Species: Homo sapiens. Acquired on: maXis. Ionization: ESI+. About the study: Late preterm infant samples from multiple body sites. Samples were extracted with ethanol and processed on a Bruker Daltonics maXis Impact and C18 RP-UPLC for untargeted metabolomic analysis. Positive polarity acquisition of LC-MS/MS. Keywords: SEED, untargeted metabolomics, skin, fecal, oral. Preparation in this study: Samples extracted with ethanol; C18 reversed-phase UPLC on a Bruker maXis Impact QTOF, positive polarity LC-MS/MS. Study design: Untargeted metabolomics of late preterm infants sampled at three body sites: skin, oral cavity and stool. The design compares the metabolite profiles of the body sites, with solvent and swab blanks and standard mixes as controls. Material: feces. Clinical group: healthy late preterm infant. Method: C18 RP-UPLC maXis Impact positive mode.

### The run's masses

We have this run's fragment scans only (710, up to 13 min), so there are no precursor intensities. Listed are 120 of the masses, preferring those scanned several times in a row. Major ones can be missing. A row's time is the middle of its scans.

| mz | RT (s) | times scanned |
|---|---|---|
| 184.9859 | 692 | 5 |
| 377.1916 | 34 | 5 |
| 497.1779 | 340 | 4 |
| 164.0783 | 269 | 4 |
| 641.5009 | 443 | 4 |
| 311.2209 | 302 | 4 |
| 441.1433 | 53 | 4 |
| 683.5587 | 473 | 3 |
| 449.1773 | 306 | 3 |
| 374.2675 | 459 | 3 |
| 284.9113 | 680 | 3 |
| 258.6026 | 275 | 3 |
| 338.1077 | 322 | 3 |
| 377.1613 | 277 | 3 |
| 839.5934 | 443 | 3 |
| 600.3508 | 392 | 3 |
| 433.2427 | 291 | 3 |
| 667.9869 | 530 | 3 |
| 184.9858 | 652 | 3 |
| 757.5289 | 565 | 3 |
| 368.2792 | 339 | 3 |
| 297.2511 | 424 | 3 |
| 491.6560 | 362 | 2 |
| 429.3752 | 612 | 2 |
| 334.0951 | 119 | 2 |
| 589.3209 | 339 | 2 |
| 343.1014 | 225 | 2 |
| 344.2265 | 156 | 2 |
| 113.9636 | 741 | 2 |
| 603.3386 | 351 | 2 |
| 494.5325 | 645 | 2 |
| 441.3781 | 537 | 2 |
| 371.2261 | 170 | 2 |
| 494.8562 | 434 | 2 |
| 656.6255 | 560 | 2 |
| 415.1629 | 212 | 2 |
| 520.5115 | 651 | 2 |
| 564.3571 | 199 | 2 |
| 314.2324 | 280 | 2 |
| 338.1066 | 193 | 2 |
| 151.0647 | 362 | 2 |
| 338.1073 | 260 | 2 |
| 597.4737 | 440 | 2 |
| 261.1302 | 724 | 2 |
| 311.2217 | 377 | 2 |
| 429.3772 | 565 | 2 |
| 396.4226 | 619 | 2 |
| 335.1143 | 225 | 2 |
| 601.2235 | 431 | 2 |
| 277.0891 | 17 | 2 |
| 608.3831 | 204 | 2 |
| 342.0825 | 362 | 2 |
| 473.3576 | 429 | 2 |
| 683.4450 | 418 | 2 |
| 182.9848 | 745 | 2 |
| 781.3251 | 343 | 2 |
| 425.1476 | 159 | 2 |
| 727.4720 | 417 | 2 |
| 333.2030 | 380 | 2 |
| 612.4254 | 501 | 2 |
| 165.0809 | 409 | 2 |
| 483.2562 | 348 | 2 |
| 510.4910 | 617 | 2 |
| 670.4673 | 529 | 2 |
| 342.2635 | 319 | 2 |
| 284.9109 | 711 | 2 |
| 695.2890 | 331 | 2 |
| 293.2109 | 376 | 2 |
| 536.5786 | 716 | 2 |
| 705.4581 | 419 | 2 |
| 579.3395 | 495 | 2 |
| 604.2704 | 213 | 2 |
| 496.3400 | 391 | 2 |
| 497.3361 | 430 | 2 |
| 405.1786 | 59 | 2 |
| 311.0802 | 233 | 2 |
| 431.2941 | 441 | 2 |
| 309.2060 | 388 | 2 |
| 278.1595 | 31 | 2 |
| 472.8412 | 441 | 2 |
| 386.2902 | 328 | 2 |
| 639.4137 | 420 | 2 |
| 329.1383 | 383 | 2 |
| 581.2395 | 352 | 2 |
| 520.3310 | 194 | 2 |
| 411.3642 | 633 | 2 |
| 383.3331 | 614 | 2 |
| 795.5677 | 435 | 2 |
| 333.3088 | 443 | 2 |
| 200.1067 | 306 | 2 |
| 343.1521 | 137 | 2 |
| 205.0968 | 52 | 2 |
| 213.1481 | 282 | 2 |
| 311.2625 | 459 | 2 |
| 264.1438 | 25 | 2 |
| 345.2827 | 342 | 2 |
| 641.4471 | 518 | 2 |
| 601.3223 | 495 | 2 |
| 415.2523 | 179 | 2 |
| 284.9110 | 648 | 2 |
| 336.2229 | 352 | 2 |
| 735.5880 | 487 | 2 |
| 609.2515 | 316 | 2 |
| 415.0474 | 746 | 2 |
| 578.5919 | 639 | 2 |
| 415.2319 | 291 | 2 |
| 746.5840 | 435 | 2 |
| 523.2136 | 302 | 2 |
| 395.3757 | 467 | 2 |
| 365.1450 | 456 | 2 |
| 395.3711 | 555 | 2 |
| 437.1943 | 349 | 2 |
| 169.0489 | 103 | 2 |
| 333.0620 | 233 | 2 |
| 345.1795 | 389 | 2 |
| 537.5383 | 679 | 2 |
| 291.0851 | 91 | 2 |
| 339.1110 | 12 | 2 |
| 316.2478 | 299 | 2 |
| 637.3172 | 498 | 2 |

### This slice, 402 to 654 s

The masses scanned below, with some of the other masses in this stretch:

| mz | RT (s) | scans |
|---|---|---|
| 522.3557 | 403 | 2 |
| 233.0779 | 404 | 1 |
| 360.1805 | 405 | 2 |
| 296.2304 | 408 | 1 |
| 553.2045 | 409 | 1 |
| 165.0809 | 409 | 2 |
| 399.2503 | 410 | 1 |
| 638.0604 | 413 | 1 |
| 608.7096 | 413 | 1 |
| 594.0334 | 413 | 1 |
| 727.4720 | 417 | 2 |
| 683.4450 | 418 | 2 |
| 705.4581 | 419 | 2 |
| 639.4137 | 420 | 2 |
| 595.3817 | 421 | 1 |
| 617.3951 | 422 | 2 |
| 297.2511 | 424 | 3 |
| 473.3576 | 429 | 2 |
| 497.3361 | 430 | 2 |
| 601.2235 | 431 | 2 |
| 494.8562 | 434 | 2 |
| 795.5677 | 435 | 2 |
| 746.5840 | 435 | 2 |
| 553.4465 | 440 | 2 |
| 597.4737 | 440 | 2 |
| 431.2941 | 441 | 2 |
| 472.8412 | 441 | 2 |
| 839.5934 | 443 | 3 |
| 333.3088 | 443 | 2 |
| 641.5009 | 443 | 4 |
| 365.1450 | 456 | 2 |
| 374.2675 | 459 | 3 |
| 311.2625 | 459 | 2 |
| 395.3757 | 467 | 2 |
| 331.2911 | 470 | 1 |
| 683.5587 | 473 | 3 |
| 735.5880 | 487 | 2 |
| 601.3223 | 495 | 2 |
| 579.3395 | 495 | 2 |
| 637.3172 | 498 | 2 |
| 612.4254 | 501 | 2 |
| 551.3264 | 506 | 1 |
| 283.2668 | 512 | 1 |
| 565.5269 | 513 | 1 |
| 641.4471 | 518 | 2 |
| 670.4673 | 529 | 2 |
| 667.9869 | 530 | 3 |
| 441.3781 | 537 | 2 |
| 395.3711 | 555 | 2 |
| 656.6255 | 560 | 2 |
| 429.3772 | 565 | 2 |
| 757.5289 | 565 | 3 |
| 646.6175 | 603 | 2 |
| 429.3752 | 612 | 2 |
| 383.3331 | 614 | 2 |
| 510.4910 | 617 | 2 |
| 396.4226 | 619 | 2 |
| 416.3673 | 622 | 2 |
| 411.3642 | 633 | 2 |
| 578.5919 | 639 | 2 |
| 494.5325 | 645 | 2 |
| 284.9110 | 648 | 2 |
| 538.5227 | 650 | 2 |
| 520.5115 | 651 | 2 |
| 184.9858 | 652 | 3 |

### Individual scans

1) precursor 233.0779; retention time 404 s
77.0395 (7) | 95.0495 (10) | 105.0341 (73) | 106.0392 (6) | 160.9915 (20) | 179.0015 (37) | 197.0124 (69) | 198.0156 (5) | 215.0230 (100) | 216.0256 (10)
The ion is C11H14NaO4+. Another ion of the same compound would help confirm this. Much of the strong signal is not assigned to this ion.

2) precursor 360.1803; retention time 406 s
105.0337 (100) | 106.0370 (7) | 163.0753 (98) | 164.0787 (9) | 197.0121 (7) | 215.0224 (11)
Tentatively Di(propylene glycol) dibenzoate, CC(COCC(C)OC(=O)c1ccccc1)OC(=O)c1ccccc1 (C20H22O5, [M+NH4]+). (p = 0.62).
Candidates for C20H22O5 [M+NH4]+, with the chance of each: Di(propylene glycol) dibenzoate, CC(COCC(C)OC(=O)c1ccccc1)OC(=O)c1ccccc1 (0.62); 2-(2-benzoyloxypropoxy)propyl benzoate, CC(COC(=O)c1ccccc1)OCC(C)OC(=O)c1ccccc1 (0.14); 2-(1-benzoyloxypropan-2-yloxy)propyl benzoate, CC(COC(=O)c1ccccc1)OC(C)COC(=O)c1ccccc1 (0.06); 3-(3-benzoyloxypropoxy)propyl benzoate, O=C(OCCCOCCCOC(=O)c1ccccc1)c1ccccc1 (0.04); something else (0.14)
Peak assignments: 105.0337 C7H5O+; 163.0753 C10H11O2+

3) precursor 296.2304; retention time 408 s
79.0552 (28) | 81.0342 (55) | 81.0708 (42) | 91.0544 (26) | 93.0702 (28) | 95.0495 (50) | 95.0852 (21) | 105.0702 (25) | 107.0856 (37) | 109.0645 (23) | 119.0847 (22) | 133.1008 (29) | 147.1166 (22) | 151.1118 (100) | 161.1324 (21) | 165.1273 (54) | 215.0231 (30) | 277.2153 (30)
A weak lead: FA 18:3;O, C18H30O3, [M+H]+. The selected precursor is its M+1 isotope peak. (p = 0.56)

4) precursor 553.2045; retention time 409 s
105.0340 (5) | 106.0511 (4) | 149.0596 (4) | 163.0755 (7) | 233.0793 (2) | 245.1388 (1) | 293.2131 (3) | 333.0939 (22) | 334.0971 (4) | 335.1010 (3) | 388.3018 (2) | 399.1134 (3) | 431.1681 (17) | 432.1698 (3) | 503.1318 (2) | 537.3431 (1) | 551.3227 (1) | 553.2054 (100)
Likely formula C28H34O10 ([M+Na]+, ion C28H34NaO10+). (p = 0.73).
Candidates for C28H34O10 [M+Na]+, with the chance of each: bis[2-(2-benzoyloxyethoxy)ethyl] hexanedioate, O=C(CCCCC(=O)OCCOCCOC(=O)c1ccccc1)OCCOCCOC(=O)c1ccccc1 (0.07); O=C(CCC(=O)OCCOCCOC(=O)c1ccccc1)OCCCOCCCOC(=O)c1ccccc1 (in silico) (0.04); something else (0.89)
Peak assignments: 105.0340 C7H5O+; 149.0596 C9H9O2+; 163.0755 C10H11O2+; 245.1388 C12H21O5+; 553.2054 C28H34NaO10+ precursor

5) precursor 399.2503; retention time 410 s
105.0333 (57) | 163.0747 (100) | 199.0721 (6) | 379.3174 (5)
Tentatively Tri(butoxyethyl)phosphate, CCCCOCCOP(=O)(OCCOCCCC)OCCOCCCC (C18H39O7P, [M+H]+). This scan alone may not settle the call. (p = 0.70).
Candidates for C18H39O7P [M+H]+, with the chance of each: Tri(butoxyethyl)phosphate, CCCCOCCOP(=O)(OCCOCCCC)OCCOCCCC (0.75); tris[1-(2-methylpropoxy)ethyl] phosphate, CC(C)COC(C)OP(=O)(OC(C)OCC(C)C)OC(C)OCC(C)C (0.03); tris[2-(2-methylpropoxy)ethyl] phosphate, CC(C)COCCOP(=O)(OCCOCC(C)C)OCCOCC(C)C (0.03); something else (0.19)
Peak assignments: 105.0333 C7H5O+; 163.0747 C10H11O2+; 199.0721 C6H16O5P+

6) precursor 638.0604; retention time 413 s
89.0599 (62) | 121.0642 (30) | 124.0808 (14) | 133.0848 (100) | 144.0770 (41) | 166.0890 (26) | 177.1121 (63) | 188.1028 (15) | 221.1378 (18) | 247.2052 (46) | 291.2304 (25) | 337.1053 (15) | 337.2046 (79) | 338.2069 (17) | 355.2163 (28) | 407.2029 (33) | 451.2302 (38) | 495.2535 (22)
By mass alone: 89.0599 C4H9O2+. Often a marker: 89.0599 (polyethylene glycol unit); isomers are possible.

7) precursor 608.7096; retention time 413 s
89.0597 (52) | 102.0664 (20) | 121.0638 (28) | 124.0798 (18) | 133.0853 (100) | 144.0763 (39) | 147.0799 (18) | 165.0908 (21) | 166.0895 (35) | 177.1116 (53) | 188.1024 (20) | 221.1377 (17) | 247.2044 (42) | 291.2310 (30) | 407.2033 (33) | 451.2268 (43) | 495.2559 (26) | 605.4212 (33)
By mass alone: 89.0597 C4H9O2+. Often a marker: 89.0597 (polyethylene glycol unit); isomers are possible.

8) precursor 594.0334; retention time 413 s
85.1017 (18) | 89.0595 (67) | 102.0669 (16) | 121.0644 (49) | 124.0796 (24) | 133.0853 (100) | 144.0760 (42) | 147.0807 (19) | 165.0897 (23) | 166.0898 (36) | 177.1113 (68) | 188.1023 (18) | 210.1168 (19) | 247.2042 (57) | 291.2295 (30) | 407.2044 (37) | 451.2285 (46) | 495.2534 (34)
By mass alone: 89.0595 C4H9O2+, 85.1017 C6H13+. Often a marker: 89.0595 (polyethylene glycol unit); isomers are possible.

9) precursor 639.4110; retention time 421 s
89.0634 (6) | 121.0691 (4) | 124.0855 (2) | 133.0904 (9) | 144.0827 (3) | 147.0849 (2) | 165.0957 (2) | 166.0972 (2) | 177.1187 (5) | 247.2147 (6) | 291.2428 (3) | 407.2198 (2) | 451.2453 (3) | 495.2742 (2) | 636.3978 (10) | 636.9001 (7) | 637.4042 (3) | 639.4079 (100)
Best ion formula, uncertain: C33H60NaO10+. This scan alone may not settle the call.

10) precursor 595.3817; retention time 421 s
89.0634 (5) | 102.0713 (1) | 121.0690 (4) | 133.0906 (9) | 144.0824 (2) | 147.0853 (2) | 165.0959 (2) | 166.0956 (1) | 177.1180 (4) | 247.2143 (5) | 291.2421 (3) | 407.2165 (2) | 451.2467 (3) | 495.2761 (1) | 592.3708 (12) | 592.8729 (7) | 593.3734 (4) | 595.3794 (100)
Best ion formula, uncertain: C31H56NaO9+. This scan alone may not settle the call.

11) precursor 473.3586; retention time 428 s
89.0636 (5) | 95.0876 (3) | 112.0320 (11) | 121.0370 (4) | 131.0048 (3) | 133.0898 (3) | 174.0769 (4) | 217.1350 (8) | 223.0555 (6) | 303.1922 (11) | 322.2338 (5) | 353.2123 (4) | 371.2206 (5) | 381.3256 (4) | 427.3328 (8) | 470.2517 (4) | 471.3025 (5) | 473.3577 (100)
Best ion formula, uncertain: C30H49O4+. This scan alone may not settle the call.

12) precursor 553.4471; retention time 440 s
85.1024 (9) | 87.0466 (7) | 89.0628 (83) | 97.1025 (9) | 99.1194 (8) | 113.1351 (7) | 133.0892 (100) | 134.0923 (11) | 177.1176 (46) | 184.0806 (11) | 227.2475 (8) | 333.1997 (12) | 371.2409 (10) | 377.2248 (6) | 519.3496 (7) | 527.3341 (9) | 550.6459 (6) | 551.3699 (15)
By mass alone: 85.1024 C6H13+.

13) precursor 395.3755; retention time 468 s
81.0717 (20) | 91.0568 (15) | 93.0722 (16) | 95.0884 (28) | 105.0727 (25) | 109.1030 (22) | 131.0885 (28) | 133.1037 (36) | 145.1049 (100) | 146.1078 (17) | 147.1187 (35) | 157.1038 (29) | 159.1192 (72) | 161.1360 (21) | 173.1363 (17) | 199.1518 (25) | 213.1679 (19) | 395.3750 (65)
No annotation.

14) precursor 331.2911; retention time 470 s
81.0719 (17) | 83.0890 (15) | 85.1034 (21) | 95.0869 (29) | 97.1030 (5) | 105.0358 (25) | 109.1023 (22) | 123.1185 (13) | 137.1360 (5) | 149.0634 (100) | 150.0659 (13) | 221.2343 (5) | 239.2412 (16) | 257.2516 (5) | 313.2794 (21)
Mass differences fit H2O to 313.2794. By mass alone: 109.1023 C8H13+.

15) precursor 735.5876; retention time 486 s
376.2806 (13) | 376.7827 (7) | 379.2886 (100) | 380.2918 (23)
Candidate ion formulas, none certain: C43H79N2O7+, score 0.10.

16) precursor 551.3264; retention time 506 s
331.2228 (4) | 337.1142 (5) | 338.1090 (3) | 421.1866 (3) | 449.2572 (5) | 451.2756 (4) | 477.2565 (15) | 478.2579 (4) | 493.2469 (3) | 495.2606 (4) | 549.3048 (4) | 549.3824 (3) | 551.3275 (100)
Likely formula C33H43FN2O4 ([M+H]+, ion C33H44FN2O4+). This scan alone may not settle the call. (p = 0.71).
Candidates for C33H43FN2O4 [M+H]+, with the chance of each: Cc1nc2c(cc(C3CCC(C)(C)CC3)n2C)c(-c2cc(F)c3c(c2C)CCCO3)c1C(OC(C)(C)C)C(=O)O (0.27); something else (0.73)
Peak assignments: 477.2565 C29H34FN2O3+; 493.2469 C29H34FN2O4+; 495.2606 C29H36FN2O4+; 551.3275 C33H44FN2O4+ precursor

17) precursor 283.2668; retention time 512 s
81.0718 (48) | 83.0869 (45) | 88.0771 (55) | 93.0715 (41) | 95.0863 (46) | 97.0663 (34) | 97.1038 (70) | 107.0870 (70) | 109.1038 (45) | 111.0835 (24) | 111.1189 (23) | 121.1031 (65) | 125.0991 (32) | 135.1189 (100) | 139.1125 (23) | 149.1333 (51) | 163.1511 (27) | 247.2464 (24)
Mass differences fit 2 H2O to 247.2464.

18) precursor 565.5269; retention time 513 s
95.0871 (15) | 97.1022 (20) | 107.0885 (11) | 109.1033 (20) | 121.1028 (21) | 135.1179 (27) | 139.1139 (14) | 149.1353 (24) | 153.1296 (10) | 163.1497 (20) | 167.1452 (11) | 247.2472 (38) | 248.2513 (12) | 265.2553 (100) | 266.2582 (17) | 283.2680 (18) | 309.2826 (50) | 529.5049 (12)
Mass differences fit 2 H2O to 529.5049. By mass alone: 135.1179 C10H15+, 97.1022 C7H13+.

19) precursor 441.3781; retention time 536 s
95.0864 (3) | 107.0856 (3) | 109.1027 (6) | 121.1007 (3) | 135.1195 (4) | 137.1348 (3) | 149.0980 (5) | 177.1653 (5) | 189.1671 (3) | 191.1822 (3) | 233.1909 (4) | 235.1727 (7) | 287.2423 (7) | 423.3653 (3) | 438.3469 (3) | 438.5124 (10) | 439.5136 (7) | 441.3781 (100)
Mass differences fit H2O to 423.3653. By mass alone: 121.1007 C9H13+, 107.0856 C8H11+, 95.0864 C7H11+.

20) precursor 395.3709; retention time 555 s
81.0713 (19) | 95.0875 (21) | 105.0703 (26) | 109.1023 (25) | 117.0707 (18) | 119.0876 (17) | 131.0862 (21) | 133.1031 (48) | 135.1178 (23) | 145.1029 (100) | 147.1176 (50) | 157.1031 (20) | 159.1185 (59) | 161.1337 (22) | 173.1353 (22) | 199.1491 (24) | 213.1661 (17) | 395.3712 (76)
By mass alone: 147.1176 C11H15+, 135.1178 C10H15+, 131.0862 C10H11+, 117.0707 C9H9+, 109.1023 C8H13+, 105.0703 C8H9+.

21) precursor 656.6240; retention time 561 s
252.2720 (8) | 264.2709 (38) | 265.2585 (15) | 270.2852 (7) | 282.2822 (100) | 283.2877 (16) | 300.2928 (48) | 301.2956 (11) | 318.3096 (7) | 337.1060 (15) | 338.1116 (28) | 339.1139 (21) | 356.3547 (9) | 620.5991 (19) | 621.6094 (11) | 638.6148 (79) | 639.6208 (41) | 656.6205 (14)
Mass differences fit H2O to 638.6148, 2 H2O to 620.5991.

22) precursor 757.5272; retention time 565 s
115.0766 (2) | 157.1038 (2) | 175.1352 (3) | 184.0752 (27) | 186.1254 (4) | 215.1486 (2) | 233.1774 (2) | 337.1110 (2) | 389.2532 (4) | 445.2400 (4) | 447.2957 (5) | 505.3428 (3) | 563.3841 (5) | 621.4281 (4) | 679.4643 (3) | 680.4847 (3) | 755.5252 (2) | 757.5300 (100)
Best ion formula, uncertain: C42H75N2NaO6P+. Another ion of the same compound would help confirm this. (p = 0.84).
Peak assignments: 184.0752 C12H10NO+; 186.1254 C11H17NNa+; 445.2400 C19H39N2NaO6P+; 757.5300 C42H75N2NaO6P+ precursor

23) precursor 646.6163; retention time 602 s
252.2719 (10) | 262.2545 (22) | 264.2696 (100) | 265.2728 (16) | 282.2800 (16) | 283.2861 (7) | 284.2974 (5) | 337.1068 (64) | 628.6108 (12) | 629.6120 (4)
Likely formula C42H79NO3 ([M+H]+, ion C42H80NO3+). (p = 0.98).
Peak assignments: 262.2545 C18H32N+; 264.2696 C18H34N+; 282.2800 C18H36NO+

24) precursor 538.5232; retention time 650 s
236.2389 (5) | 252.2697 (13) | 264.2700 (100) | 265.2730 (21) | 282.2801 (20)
[M+H]+ of Cer 18:1;O2/16:0, C34H67NO3; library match, given at the level the spectrum supports.
Peak assignments: 252.2697 C17H34N+; 264.2700 C18H34N+; 282.2801 C18H36NO+

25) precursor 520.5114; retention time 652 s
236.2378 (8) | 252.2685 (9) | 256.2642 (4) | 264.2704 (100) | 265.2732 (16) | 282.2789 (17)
Appears at about the same time as scan 24, and together they fit one molecule, C34H67NO3, as [M+H]+ there and [M+H-H2O]+ here. Lipid Cer 18:1;O2/16:0 (C34H67NO3, [M+H-H2O]+), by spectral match.
Peak assignments: 252.2685 C17H34N+; 256.2642 C16H34NO+; 282.2789 C18H36NO+

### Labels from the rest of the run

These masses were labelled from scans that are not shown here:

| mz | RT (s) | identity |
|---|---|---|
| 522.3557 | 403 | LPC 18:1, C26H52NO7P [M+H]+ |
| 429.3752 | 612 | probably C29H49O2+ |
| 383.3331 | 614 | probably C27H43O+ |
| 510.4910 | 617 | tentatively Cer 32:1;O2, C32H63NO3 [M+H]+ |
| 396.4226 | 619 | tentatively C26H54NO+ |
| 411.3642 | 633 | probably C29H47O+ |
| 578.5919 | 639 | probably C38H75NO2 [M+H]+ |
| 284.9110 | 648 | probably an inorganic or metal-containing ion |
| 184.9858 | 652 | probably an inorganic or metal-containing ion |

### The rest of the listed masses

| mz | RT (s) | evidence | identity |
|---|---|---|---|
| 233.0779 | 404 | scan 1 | probably C11H14NaO4+ (the spectrum may be mixed) |
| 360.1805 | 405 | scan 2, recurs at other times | tentatively Di(propylene glycol) dibenzoate, C20H22O5 [M+NH4]+, usually a lab contaminant (perhaps background, or a peak's tail) |
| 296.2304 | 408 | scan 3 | perhaps an isotope peak of C18H31O3+ |
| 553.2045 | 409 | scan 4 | probably C28H34O10 [M+Na]+ |
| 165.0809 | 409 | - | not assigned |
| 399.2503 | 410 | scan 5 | tentatively Tri(butoxyethyl)phosphate, C18H39O7P [M+H]+, usually a lab contaminant |
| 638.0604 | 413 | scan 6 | not assigned |
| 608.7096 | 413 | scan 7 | not assigned |
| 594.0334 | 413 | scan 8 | not assigned |
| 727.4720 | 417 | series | likely a PEG-type polymer or detergent, in a series 44.026 Da apart in neutral mass |
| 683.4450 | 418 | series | likely a PEG-type polymer or detergent, in a series 44.026 Da apart in neutral mass |
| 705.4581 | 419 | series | likely a PEG-type polymer or detergent, in a series 44.026 Da apart in neutral mass |
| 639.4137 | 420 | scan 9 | tentatively C33H60NaO10+ |
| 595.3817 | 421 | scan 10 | tentatively C31H56NaO9+ |
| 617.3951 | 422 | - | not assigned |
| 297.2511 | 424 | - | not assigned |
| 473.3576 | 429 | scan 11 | tentatively C30H49O4+ |
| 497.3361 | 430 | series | likely a PEG-type polymer or detergent, in a series 44.026 Da apart in neutral mass |
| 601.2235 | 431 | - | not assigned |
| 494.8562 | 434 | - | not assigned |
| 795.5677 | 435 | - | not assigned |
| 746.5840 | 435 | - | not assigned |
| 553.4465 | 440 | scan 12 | not assigned |
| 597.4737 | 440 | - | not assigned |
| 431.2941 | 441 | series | likely a PEG-type polymer or detergent, in a series 44.026 Da apart in neutral mass |
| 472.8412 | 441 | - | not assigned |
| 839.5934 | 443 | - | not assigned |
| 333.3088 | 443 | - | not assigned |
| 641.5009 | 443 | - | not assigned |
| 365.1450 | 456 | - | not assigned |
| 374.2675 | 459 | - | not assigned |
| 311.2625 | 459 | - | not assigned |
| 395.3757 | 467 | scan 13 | not assigned |
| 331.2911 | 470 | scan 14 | not assigned |
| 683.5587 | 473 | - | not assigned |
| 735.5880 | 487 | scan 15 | not assigned |
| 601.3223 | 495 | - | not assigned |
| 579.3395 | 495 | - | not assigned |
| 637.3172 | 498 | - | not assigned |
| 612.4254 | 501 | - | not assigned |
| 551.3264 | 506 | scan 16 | probably C33H43FN2O4 [M+H]+ |
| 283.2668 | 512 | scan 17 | not assigned |
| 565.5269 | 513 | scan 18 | not assigned |
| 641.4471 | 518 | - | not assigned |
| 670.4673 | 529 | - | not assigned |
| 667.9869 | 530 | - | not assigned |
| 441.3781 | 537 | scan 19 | not assigned |
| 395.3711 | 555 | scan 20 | not assigned |
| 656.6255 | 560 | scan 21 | not assigned |
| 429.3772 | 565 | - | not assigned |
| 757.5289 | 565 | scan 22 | tentatively C42H75N2NaO6P+ |
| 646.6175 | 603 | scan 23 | probably C42H79NO3 [M+H]+ |
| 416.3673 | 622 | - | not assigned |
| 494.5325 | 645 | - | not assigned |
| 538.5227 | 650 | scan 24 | putatively Cer 18:1;O2/16:0, C34H67NO3 [M+H]+ |
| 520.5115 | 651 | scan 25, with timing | probably [M+H-H2O]+ of the molecule that gives 538.5227 (putatively Cer 18:1;O2/16:0) |

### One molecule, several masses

- At 650 s, 2 masses probably come from one molecule, putatively Cer 18:1;O2/16:0 (C34H67NO3): 538.5227 [M+H]+ and 520.5115 [M+H-H2O]+.